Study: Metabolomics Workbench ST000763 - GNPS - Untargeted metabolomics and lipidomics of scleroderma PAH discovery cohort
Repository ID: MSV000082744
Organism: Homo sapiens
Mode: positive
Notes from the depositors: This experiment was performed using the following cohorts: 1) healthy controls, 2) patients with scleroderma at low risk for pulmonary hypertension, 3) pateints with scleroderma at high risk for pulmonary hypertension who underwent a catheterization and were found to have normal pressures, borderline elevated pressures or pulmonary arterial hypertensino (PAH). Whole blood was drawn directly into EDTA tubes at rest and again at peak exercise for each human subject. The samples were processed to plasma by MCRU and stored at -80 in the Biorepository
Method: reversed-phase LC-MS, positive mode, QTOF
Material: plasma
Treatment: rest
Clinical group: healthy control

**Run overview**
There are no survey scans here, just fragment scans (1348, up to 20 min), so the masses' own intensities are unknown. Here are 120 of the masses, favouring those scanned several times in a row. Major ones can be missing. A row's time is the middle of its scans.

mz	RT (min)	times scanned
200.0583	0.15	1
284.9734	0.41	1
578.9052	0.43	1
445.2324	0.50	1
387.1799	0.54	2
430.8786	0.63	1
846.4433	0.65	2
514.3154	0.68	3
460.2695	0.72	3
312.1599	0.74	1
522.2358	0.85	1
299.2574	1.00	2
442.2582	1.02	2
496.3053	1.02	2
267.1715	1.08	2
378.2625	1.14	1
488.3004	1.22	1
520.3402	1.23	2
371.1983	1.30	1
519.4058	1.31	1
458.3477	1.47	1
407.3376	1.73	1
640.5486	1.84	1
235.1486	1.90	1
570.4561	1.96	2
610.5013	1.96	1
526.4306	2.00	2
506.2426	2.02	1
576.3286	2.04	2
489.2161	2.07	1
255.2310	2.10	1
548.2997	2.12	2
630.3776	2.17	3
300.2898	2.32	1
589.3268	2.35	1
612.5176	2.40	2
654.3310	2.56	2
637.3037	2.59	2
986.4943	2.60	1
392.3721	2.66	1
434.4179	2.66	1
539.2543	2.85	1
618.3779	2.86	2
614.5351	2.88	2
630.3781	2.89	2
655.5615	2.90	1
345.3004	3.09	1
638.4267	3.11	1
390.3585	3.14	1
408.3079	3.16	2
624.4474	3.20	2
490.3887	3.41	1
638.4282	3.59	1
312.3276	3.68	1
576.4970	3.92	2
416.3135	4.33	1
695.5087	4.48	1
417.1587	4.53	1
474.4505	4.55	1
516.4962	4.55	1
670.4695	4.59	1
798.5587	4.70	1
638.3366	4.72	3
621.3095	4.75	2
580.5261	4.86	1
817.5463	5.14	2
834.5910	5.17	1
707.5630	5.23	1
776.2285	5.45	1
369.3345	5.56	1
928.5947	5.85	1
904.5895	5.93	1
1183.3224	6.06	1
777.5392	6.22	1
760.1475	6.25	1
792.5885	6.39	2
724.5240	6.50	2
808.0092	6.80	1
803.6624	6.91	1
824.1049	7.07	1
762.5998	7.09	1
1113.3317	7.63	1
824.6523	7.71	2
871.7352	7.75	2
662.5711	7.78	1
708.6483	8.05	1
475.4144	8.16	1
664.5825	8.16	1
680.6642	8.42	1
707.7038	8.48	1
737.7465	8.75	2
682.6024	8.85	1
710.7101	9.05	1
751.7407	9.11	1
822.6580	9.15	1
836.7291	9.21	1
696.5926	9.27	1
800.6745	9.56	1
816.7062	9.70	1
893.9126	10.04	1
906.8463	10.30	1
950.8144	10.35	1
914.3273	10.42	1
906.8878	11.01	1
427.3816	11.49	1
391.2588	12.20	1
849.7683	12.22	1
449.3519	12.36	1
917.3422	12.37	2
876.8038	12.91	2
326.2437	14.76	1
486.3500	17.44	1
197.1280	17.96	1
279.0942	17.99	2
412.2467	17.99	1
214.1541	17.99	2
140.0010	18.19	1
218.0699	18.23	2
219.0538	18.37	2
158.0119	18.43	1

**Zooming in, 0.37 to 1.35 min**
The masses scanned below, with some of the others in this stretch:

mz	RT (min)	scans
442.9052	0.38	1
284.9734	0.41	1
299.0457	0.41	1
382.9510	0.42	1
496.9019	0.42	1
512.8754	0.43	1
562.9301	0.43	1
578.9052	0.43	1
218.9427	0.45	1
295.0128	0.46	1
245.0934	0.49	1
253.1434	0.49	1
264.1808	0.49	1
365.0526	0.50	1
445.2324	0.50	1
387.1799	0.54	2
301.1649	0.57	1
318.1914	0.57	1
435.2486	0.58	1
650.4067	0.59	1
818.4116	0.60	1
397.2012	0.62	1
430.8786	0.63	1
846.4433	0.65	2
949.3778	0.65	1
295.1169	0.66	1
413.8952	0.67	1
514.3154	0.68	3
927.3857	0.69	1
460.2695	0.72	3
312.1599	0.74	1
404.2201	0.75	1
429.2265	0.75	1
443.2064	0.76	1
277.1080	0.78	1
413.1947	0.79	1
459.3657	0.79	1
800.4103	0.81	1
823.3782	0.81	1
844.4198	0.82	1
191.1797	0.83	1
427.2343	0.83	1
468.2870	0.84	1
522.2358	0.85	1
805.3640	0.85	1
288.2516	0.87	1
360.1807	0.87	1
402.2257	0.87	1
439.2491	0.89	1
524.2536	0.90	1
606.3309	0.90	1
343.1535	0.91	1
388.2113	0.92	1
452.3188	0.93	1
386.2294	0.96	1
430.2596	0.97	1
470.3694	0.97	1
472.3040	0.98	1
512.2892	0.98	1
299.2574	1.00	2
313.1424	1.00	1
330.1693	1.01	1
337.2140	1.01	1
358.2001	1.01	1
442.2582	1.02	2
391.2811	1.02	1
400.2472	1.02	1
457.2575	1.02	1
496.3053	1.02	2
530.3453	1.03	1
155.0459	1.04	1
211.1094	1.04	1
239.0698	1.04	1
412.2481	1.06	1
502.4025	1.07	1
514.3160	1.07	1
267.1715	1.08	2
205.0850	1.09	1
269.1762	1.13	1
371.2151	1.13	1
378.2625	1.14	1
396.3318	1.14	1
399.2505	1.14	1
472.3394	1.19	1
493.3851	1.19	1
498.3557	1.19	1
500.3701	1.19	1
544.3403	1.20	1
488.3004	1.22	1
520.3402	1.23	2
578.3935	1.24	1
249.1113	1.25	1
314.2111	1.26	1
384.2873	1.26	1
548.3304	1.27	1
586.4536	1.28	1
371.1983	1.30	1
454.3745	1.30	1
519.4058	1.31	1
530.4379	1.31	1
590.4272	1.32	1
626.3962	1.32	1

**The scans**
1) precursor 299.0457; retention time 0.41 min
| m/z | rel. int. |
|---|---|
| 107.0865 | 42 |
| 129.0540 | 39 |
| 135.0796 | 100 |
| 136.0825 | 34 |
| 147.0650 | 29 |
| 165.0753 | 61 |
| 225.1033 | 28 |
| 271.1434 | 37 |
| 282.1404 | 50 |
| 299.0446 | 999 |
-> Small ions: 107.0865 C8H11+. Formula: undetermined. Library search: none.

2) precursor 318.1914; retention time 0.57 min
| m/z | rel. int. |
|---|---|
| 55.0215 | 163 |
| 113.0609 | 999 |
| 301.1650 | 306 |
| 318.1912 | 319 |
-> Neutral losses: NH3 to 301.1650. Ranked ion formulas (unconfirmed): C15H28NO6+, score 0.87. If C15H28NO6+: fragment formulas: 301.1650 C15H25O6+, 113.0609 C6H9O2+. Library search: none.

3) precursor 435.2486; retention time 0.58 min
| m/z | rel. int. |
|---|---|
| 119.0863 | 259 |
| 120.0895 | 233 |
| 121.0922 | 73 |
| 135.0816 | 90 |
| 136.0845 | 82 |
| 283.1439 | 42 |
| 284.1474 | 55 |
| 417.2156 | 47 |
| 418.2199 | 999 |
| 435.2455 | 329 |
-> Small ions: 135.0816 C9H11O+, 119.0863 C9H11+. Formula: undetermined. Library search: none.

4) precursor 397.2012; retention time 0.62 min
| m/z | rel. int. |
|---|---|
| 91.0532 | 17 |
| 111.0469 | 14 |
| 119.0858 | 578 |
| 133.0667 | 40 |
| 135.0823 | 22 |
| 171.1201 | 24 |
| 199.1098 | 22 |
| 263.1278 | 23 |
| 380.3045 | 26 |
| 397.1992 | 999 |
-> Ion formula C24H29O5+; adduct and structure open. This scan alone may not settle the call. Estimated probability 0.96.

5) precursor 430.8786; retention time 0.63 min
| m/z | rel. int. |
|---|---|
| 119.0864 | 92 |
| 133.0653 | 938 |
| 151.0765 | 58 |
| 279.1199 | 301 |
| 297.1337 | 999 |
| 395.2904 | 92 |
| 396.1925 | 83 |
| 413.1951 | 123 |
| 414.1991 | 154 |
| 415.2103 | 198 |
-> Small ions: 151.0765 C9H11O2+, 119.0864 C9H11+. Formula: undetermined. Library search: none.

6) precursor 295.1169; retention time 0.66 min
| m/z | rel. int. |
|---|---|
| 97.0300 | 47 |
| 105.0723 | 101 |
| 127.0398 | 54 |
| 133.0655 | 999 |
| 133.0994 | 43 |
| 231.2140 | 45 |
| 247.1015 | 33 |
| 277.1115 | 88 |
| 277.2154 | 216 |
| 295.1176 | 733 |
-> Neutral losses: C6H10O5 to 133.0655. Ion formula C15H19O6+; adduct and structure open. This scan alone may not settle the call. Estimated probability 0.90.

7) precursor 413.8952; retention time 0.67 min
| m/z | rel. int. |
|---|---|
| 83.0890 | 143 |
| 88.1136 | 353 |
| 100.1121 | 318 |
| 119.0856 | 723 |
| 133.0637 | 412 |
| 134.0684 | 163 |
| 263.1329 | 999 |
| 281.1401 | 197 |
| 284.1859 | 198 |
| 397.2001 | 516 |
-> Reads as inorganic or metal-containing ion. This scan alone may not settle the call. Estimated probability 0.70.

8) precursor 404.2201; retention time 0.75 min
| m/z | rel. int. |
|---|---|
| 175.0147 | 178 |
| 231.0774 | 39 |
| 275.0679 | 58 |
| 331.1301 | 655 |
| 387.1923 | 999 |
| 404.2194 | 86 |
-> Reads as metal adduct ion. Estimated probability 0.57.

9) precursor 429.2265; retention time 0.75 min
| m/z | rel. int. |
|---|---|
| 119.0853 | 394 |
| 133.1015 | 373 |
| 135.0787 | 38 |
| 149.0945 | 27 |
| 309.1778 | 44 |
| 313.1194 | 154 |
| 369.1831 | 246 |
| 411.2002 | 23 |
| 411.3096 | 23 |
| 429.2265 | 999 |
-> Small ions: 133.1015 C10H13+, 119.0853 C9H11+. Formula: undetermined. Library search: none.

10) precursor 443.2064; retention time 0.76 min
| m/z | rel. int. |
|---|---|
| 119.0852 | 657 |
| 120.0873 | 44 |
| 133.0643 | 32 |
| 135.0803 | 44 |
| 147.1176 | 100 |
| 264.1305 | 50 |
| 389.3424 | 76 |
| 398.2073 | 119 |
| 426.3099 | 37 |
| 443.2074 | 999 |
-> Best ion formula, uncertain: C25H31O7+. Another ion of the same compound would help confirm this. Estimated probability 0.56.

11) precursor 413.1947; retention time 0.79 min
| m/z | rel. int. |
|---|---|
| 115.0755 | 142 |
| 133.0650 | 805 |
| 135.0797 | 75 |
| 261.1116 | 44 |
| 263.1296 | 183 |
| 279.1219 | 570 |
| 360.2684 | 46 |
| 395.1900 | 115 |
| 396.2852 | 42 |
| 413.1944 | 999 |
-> Assigned product ions: 279.1219 C15H19O5+, 263.1296 C15H19O4+, 133.0650 C9H9O+. C24H29O6+; most likely C24H28O6 as [M+H]+. No structure assigned. Estimated probability 0.87.

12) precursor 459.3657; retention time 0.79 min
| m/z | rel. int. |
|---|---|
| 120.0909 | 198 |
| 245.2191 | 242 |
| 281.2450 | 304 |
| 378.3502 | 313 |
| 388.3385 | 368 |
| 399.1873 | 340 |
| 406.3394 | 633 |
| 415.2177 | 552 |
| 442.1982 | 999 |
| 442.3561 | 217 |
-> Formula: undetermined. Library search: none.

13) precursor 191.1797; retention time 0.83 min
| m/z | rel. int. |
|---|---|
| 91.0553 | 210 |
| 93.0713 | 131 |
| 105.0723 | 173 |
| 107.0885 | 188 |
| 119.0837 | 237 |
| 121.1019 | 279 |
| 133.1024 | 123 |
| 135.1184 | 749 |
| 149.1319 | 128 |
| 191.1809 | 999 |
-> Neutral losses: C4H8 to 135.1184. Ion formula C14H23+; adduct and structure open. This scan alone may not settle the call.

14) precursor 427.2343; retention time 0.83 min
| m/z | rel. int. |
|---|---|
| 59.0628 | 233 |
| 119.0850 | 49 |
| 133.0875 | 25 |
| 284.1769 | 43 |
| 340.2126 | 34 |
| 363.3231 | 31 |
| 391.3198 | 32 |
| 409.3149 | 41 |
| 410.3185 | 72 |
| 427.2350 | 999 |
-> Small ions: 119.0850 C9H11+. Formula: undetermined. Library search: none.

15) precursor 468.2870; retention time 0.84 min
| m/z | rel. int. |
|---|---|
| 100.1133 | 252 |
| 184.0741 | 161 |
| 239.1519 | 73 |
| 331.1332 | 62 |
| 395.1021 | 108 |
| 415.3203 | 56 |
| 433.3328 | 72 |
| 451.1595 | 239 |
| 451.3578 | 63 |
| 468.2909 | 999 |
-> Formula: undetermined. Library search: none.

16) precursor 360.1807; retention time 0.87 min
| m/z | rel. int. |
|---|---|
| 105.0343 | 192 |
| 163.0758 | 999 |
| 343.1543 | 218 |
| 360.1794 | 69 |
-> Neutral losses: NH3 to 343.1543. Assigned ions: 343.1543 C20H23O5+, 163.0758 C10H11O2+, 105.0343 C7H5O+. Tentatively Di(propylene glycol) dibenzoate, CC(COCC(C)OC(=O)c1ccccc1)OC(=O)c1ccccc1 or a related isomer (C20H22O5, [M+NH4]+). Estimated probability 0.58.
Possible structures for C20H22O5 [M+NH4]+ (probability): 0.40 Di(propylene glycol) dibenzoate, CC(COCC(C)OC(=O)c1ccccc1)OC(=O)c1ccccc1; 0.08 3-(3-benzoyloxypropoxy)propyl benzoate, O=C(OCCCOCCCOC(=O)c1ccccc1)c1ccccc1; 0.04 2-(2-benzoyloxypropoxy)propyl benzoate, CC(COC(=O)c1ccccc1)OCC(C)OC(=O)c1ccccc1; 0.03 2-(1-benzoyloxypropan-2-yloxy)propyl benzoate, CC(COC(=O)c1ccccc1)OC(C)COC(=O)c1ccccc1; 0.45 something else

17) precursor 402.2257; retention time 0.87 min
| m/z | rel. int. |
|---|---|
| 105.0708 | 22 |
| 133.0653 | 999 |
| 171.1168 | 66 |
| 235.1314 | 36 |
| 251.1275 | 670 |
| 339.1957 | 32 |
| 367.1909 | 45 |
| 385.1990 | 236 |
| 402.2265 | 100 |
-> Neutral losses: NH3 to 385.1990. Best ion formula, uncertain: C23H32NO5+. Estimated probability 0.67.

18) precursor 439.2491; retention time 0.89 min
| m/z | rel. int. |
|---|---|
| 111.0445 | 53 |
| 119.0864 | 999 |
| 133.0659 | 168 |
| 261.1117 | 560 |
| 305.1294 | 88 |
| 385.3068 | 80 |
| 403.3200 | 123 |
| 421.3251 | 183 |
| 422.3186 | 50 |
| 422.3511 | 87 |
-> Small ions: 119.0864 C9H11+, 111.0445 C6H7O2+. Formula: undetermined. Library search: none.

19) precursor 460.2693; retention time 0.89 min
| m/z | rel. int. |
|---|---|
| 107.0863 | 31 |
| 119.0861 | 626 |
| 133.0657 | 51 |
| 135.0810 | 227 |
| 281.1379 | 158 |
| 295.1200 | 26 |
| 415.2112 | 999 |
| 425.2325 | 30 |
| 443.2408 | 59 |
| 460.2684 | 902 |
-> Neutral losses: C2H7N to 415.2112. Best ion formula, uncertain: C26H38NO6+. Estimated probability 0.59.

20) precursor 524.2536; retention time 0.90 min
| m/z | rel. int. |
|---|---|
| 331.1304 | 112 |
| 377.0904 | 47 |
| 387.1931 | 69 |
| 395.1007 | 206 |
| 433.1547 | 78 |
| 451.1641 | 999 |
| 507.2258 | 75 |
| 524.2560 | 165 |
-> Formula: undetermined. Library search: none.

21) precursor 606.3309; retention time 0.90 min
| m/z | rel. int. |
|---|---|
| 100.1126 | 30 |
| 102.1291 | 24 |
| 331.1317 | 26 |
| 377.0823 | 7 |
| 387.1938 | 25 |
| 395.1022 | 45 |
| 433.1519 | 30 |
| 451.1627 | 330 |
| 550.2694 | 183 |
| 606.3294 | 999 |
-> Neutral losses: C4H8 to 550.2694. Small ions: 100.1126 C6H14N+. Ranked ion formulas (unconfirmed): C29H52NO10S+, score 0.12. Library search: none.

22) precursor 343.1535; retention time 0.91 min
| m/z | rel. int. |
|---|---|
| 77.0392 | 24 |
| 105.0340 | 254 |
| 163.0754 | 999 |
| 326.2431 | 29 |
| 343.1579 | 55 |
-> Comes out with scan 16, and together they fit one molecule, C20H22O5, as [M+NH4]+ there and [M+H]+ here. Tentatively Di(propylene glycol) dibenzoate, CC(COCC(C)OC(=O)c1ccccc1)OC(=O)c1ccccc1 (C20H22O5, [M+H]+). Estimated probability 0.69. Likely class: Benzene and substituted derivatives.
Possible structures for C20H22O5 [M+H]+ (probability): 0.69 Di(propylene glycol) dibenzoate, CC(COCC(C)OC(=O)c1ccccc1)OC(=O)c1ccccc1; 0.09 2-(2-benzoyloxypropoxy)propyl benzoate, CC(COC(=O)c1ccccc1)OCC(C)OC(=O)c1ccccc1; 0.08 3-(3-benzoyloxypropoxy)propyl benzoate, O=C(OCCCOCCCOC(=O)c1ccccc1)c1ccccc1; 0.08 2-(1-benzoyloxypropan-2-yloxy)propyl benzoate, CC(COC(=O)c1ccccc1)OC(C)COC(=O)c1ccccc1; 0.06 something else

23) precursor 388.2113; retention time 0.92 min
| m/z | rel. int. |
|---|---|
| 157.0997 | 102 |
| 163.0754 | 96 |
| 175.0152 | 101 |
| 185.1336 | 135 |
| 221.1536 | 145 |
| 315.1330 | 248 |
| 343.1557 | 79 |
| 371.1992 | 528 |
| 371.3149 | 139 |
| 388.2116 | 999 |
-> Neutral losses: C2H7N to 343.1557, C8H13NO5 to 185.1336. Formula: undetermined. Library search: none.

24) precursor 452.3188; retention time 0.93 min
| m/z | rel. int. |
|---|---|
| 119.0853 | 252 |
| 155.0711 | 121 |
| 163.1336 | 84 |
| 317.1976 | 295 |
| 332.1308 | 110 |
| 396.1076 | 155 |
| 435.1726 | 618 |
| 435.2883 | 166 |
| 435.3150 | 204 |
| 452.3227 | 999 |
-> Small ions: 163.1336 C8H19O3+, 155.0711 C8H11O3+, 119.0853 C9H11+. Formula: undetermined. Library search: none.

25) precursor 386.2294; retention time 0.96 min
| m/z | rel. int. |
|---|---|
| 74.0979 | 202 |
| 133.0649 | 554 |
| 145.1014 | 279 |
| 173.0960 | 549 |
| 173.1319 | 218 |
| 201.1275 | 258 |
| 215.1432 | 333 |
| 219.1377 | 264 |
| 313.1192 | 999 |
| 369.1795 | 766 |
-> Small ions: 145.1014 C11H13+. Formula: undetermined. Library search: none.

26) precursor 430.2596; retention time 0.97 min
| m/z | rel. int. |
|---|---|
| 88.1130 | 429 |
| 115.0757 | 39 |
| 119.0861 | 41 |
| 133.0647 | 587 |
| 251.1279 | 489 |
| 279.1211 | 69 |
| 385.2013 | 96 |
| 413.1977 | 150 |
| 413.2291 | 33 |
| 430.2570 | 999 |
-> Neutral losses: C2H7N to 385.2013. Small ions: 119.0861 C9H11+, 88.1130 C5H14N+. Ranked ion formulas (unconfirmed): C25H36NO5+, score 0.41. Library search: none.

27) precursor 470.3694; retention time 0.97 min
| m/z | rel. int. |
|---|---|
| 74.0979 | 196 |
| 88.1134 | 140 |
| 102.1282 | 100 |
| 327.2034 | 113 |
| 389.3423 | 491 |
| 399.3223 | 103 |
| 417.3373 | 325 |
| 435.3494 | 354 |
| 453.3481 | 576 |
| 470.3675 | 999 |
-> Best ion formula, uncertain: C23H52NO8+. This scan alone may not settle the call.

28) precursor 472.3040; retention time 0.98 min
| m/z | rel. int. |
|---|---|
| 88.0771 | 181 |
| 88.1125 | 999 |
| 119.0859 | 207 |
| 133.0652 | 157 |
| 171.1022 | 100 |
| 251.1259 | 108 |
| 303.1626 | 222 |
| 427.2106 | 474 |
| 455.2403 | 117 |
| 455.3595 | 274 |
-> Small ions: 171.1022 C9H15O3+, 119.0859 C9H11+, 88.1125 C5H14N+. Formula: undetermined. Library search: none.

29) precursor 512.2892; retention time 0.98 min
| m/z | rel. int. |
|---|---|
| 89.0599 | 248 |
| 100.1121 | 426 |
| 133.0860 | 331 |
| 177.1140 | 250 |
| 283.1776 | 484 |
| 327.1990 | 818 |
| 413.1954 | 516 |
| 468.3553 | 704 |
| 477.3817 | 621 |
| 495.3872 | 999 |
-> Small ions: 100.1121 C6H14N+, 89.0599 C4H9O2+. Formula: undetermined. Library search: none.

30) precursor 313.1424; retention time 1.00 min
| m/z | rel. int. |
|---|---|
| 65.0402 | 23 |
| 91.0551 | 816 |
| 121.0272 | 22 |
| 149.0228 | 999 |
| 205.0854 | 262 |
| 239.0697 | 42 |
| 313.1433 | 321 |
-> Likely Benzyl butyl phthalate, CCCCOC(=O)c1ccccc1C(=O)OCc1ccccc1 or a close isomer (C19H20O4, [M+H]+). Estimated probability 0.81. Likely class: Benzene and substituted derivatives.
Possible structures for C19H20O4 [M+H]+ (probability): 0.45 Benzyl butyl phthalate, CCCCOC(=O)c1ccccc1C(=O)OCc1ccccc1; 0.55 something else

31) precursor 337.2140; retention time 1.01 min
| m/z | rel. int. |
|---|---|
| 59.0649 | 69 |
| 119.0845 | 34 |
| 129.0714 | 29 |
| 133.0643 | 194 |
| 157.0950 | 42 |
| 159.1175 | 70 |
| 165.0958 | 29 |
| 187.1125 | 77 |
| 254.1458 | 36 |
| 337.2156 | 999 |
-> Small ions: 159.1175 C12H15+. Formula: undetermined. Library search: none.

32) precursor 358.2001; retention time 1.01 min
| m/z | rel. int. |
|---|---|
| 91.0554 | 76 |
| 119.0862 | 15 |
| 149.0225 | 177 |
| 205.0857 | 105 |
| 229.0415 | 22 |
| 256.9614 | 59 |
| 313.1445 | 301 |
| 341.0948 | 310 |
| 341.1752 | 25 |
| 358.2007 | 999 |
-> Neutral losses: C2H7N to 313.1445. Small ions: 91.0554 C7H7+. Formula: undetermined. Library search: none.

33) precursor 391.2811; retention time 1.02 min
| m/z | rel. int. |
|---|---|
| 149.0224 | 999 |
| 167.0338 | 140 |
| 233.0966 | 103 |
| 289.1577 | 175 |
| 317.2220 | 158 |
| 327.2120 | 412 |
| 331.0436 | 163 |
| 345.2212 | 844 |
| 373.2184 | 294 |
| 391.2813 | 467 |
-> Best ion formula, uncertain: C22H40NaO4+.

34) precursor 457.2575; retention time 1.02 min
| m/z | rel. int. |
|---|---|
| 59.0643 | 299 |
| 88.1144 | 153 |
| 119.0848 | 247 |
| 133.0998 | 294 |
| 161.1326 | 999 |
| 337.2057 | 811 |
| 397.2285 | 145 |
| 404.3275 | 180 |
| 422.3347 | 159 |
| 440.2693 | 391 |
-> Best ion formula, uncertain: C27H37O6+. Another ion of the same compound would help confirm this.

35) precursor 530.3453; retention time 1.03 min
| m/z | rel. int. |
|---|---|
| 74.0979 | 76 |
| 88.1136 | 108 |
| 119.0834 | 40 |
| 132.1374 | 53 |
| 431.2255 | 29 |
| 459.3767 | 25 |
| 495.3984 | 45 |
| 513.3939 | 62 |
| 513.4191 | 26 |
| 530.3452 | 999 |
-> Small ions: 132.1374 C7H18NO+. Formula: undetermined. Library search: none.

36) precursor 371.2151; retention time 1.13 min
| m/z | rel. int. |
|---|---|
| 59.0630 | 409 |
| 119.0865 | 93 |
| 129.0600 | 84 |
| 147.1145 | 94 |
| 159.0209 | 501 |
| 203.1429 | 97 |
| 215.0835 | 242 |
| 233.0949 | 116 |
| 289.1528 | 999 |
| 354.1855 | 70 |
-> Small ions: 119.0865 C9H11+. Formula: undetermined. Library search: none.

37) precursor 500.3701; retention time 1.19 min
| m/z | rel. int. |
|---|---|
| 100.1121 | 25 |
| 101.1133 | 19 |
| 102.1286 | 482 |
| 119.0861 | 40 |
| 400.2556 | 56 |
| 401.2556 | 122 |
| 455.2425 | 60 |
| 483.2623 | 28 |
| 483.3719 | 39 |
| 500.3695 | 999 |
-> Small ions: 119.0861 C9H11+, 102.1286 C6H16N+, 100.1121 C6H14N+. Ranked ion formulas (unconfirmed): C31H50NO4+, score 0.11. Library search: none.

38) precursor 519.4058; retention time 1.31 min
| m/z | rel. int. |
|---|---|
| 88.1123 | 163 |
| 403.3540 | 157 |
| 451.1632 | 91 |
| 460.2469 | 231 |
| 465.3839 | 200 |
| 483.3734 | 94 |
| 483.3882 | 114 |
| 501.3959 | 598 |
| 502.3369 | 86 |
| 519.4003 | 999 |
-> Neutral losses: H2O to 501.3959, 2 H2O to 483.3882. Best ion formula, uncertain: C32H55O5+. This scan alone may not settle the call.

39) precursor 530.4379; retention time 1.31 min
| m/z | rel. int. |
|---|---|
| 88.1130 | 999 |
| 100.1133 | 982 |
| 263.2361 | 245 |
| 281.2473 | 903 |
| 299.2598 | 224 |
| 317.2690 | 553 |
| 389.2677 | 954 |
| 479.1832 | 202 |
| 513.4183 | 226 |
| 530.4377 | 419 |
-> Peaks explained: 317.2690 C18H37O4+, 281.2473 C18H33O2+. Best ion formula, uncertain: C30H60NO6+. Estimated probability 0.77.

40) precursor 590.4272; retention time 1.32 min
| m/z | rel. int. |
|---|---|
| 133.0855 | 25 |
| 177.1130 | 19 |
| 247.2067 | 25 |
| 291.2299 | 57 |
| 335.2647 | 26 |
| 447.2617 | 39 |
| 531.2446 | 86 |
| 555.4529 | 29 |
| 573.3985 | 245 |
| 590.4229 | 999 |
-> Assigned ions: 573.3985 C31H57O9+, 447.2617 C22H39O9+, 247.2067 C17H27O+. Tentatively CCCCCCCCCc1ccc(OCCOCCOCCOCCOCCOCCOCCOCCO)cc1 or a related isomer (C31H56O9, [M+NH4]+). Estimated probability 0.52. Likely class: Phenol ethers.
Possible structures for C31H56O9 [M+NH4]+ (probability): 0.43 CCCCCCCCCc1ccc(OCCOCCOCCOCCOCCOCCOCCOCCO)cc1; 0.11 CCCCCCC(C)(C)c1ccc(OCCOCCOCCOCCOCCOCCOCCOCCO)cc1; 0.04 CCCCC(CCCC)c1ccc(OCCOCCOCCOCCOCCOCCOCCOCCO)cc1; 0.04 CCC(C)CCC(CC)c1ccc(OCCOCCOCCOCCOCCOCCOCCOCCO)cc1; 0.38 something else

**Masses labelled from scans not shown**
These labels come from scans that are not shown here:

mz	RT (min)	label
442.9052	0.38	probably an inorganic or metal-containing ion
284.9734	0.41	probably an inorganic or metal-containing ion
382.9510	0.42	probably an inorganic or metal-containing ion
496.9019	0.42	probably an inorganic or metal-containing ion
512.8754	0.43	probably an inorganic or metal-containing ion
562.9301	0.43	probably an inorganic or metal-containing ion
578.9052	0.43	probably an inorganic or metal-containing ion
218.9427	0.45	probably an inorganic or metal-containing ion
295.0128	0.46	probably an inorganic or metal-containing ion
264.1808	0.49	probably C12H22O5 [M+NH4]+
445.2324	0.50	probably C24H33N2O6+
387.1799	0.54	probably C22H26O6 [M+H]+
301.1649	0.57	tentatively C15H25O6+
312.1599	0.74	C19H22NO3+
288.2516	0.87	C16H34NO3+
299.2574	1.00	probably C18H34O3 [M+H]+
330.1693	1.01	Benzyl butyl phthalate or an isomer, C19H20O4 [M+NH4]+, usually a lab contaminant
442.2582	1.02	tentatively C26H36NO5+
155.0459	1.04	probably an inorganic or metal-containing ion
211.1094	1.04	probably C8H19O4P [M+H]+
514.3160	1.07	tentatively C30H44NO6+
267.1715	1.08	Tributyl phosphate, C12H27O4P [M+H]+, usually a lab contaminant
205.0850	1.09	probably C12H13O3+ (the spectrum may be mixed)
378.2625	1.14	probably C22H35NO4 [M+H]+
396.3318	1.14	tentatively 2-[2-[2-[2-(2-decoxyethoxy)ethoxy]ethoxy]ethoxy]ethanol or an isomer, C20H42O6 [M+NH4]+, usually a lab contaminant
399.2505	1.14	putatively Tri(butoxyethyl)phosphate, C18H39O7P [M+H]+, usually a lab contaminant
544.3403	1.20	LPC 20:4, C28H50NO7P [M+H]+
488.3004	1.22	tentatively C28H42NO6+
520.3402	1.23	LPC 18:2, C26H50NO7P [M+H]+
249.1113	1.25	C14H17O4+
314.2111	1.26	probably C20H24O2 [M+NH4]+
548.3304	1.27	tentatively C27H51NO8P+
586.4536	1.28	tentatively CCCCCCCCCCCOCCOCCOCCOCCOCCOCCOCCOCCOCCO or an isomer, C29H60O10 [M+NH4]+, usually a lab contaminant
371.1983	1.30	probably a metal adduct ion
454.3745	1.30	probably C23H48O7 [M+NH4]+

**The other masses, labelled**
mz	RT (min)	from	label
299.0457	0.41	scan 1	no label
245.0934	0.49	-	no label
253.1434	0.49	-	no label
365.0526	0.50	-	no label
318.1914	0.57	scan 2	no label
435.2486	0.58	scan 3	no label
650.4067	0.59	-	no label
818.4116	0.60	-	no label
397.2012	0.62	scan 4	probably C24H29O5+
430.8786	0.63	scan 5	no label
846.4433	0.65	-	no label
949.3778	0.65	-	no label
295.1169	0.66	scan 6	probably C15H19O6+
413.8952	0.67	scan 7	probably an inorganic or metal-containing ion
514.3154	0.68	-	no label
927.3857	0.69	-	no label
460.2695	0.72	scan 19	tentatively C26H38NO6+
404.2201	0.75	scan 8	probably a metal adduct ion
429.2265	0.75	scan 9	no label
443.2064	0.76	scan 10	tentatively C25H31O7+
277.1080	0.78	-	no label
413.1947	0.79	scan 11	probably C24H28O6 [M+H]+
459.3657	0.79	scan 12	no label
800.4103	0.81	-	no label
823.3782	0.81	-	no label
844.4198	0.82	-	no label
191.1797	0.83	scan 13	probably C14H23+
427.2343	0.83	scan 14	no label
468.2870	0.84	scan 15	no label
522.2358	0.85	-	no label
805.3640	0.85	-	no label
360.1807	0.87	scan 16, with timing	probably [M+NH4]+ of the molecule that gives 343.1535 (tentatively Di(propylene glycol) dibenzoate), usually a lab contaminant
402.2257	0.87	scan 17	tentatively C23H32NO5+
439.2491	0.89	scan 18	no label
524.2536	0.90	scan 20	no label
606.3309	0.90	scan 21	no label
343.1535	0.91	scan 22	tentatively Di(propylene glycol) dibenzoate, C20H22O5 [M+H]+, usually a lab contaminant
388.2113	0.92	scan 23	no label
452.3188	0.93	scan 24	no label
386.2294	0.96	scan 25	no label
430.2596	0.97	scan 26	no label
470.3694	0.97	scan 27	tentatively C23H52NO8+
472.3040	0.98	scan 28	no label
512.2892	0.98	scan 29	no label
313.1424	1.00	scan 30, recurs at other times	likely Benzyl butyl phthalate or an isomer, C19H20O4 [M+H]+, usually a lab contaminant (perhaps background, or a peak's tail)
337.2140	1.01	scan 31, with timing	probably [M+K]+ of the molecule that gives 299.2574 (C18H34O3)
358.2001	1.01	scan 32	no label
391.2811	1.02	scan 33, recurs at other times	tentatively C22H40NaO4+ (perhaps background, or a peak's tail)
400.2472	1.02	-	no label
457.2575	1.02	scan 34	tentatively C27H37O6+
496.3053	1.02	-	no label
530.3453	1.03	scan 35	no label
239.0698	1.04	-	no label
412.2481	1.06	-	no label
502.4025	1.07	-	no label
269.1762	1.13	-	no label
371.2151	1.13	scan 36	no label
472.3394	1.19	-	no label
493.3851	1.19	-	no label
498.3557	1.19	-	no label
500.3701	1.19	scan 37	no label
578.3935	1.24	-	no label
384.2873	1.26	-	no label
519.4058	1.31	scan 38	tentatively C32H55O5+
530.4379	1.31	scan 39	tentatively C30H60NO6+
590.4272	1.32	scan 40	tentatively CCCCCCCCCc1ccc(OCCOCCOCCOCCOCCOCCOCCOCCO)cc1 or an isomer, C31H56O9 [M+NH4]+, usually a lab contaminant
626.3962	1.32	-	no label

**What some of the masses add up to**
- At 0.91 min, 2 masses probably come from one molecule, tentatively Di(propylene glycol) dibenzoate (C20H22O5), usually a lab contaminant: 343.1535 [M+H]+ and 360.1807 [M+NH4]+.
- At 1.00 min, 2 masses probably come from one molecule, C18H34O3: 299.2574 [M+H]+ and 337.2140 [M+K]+.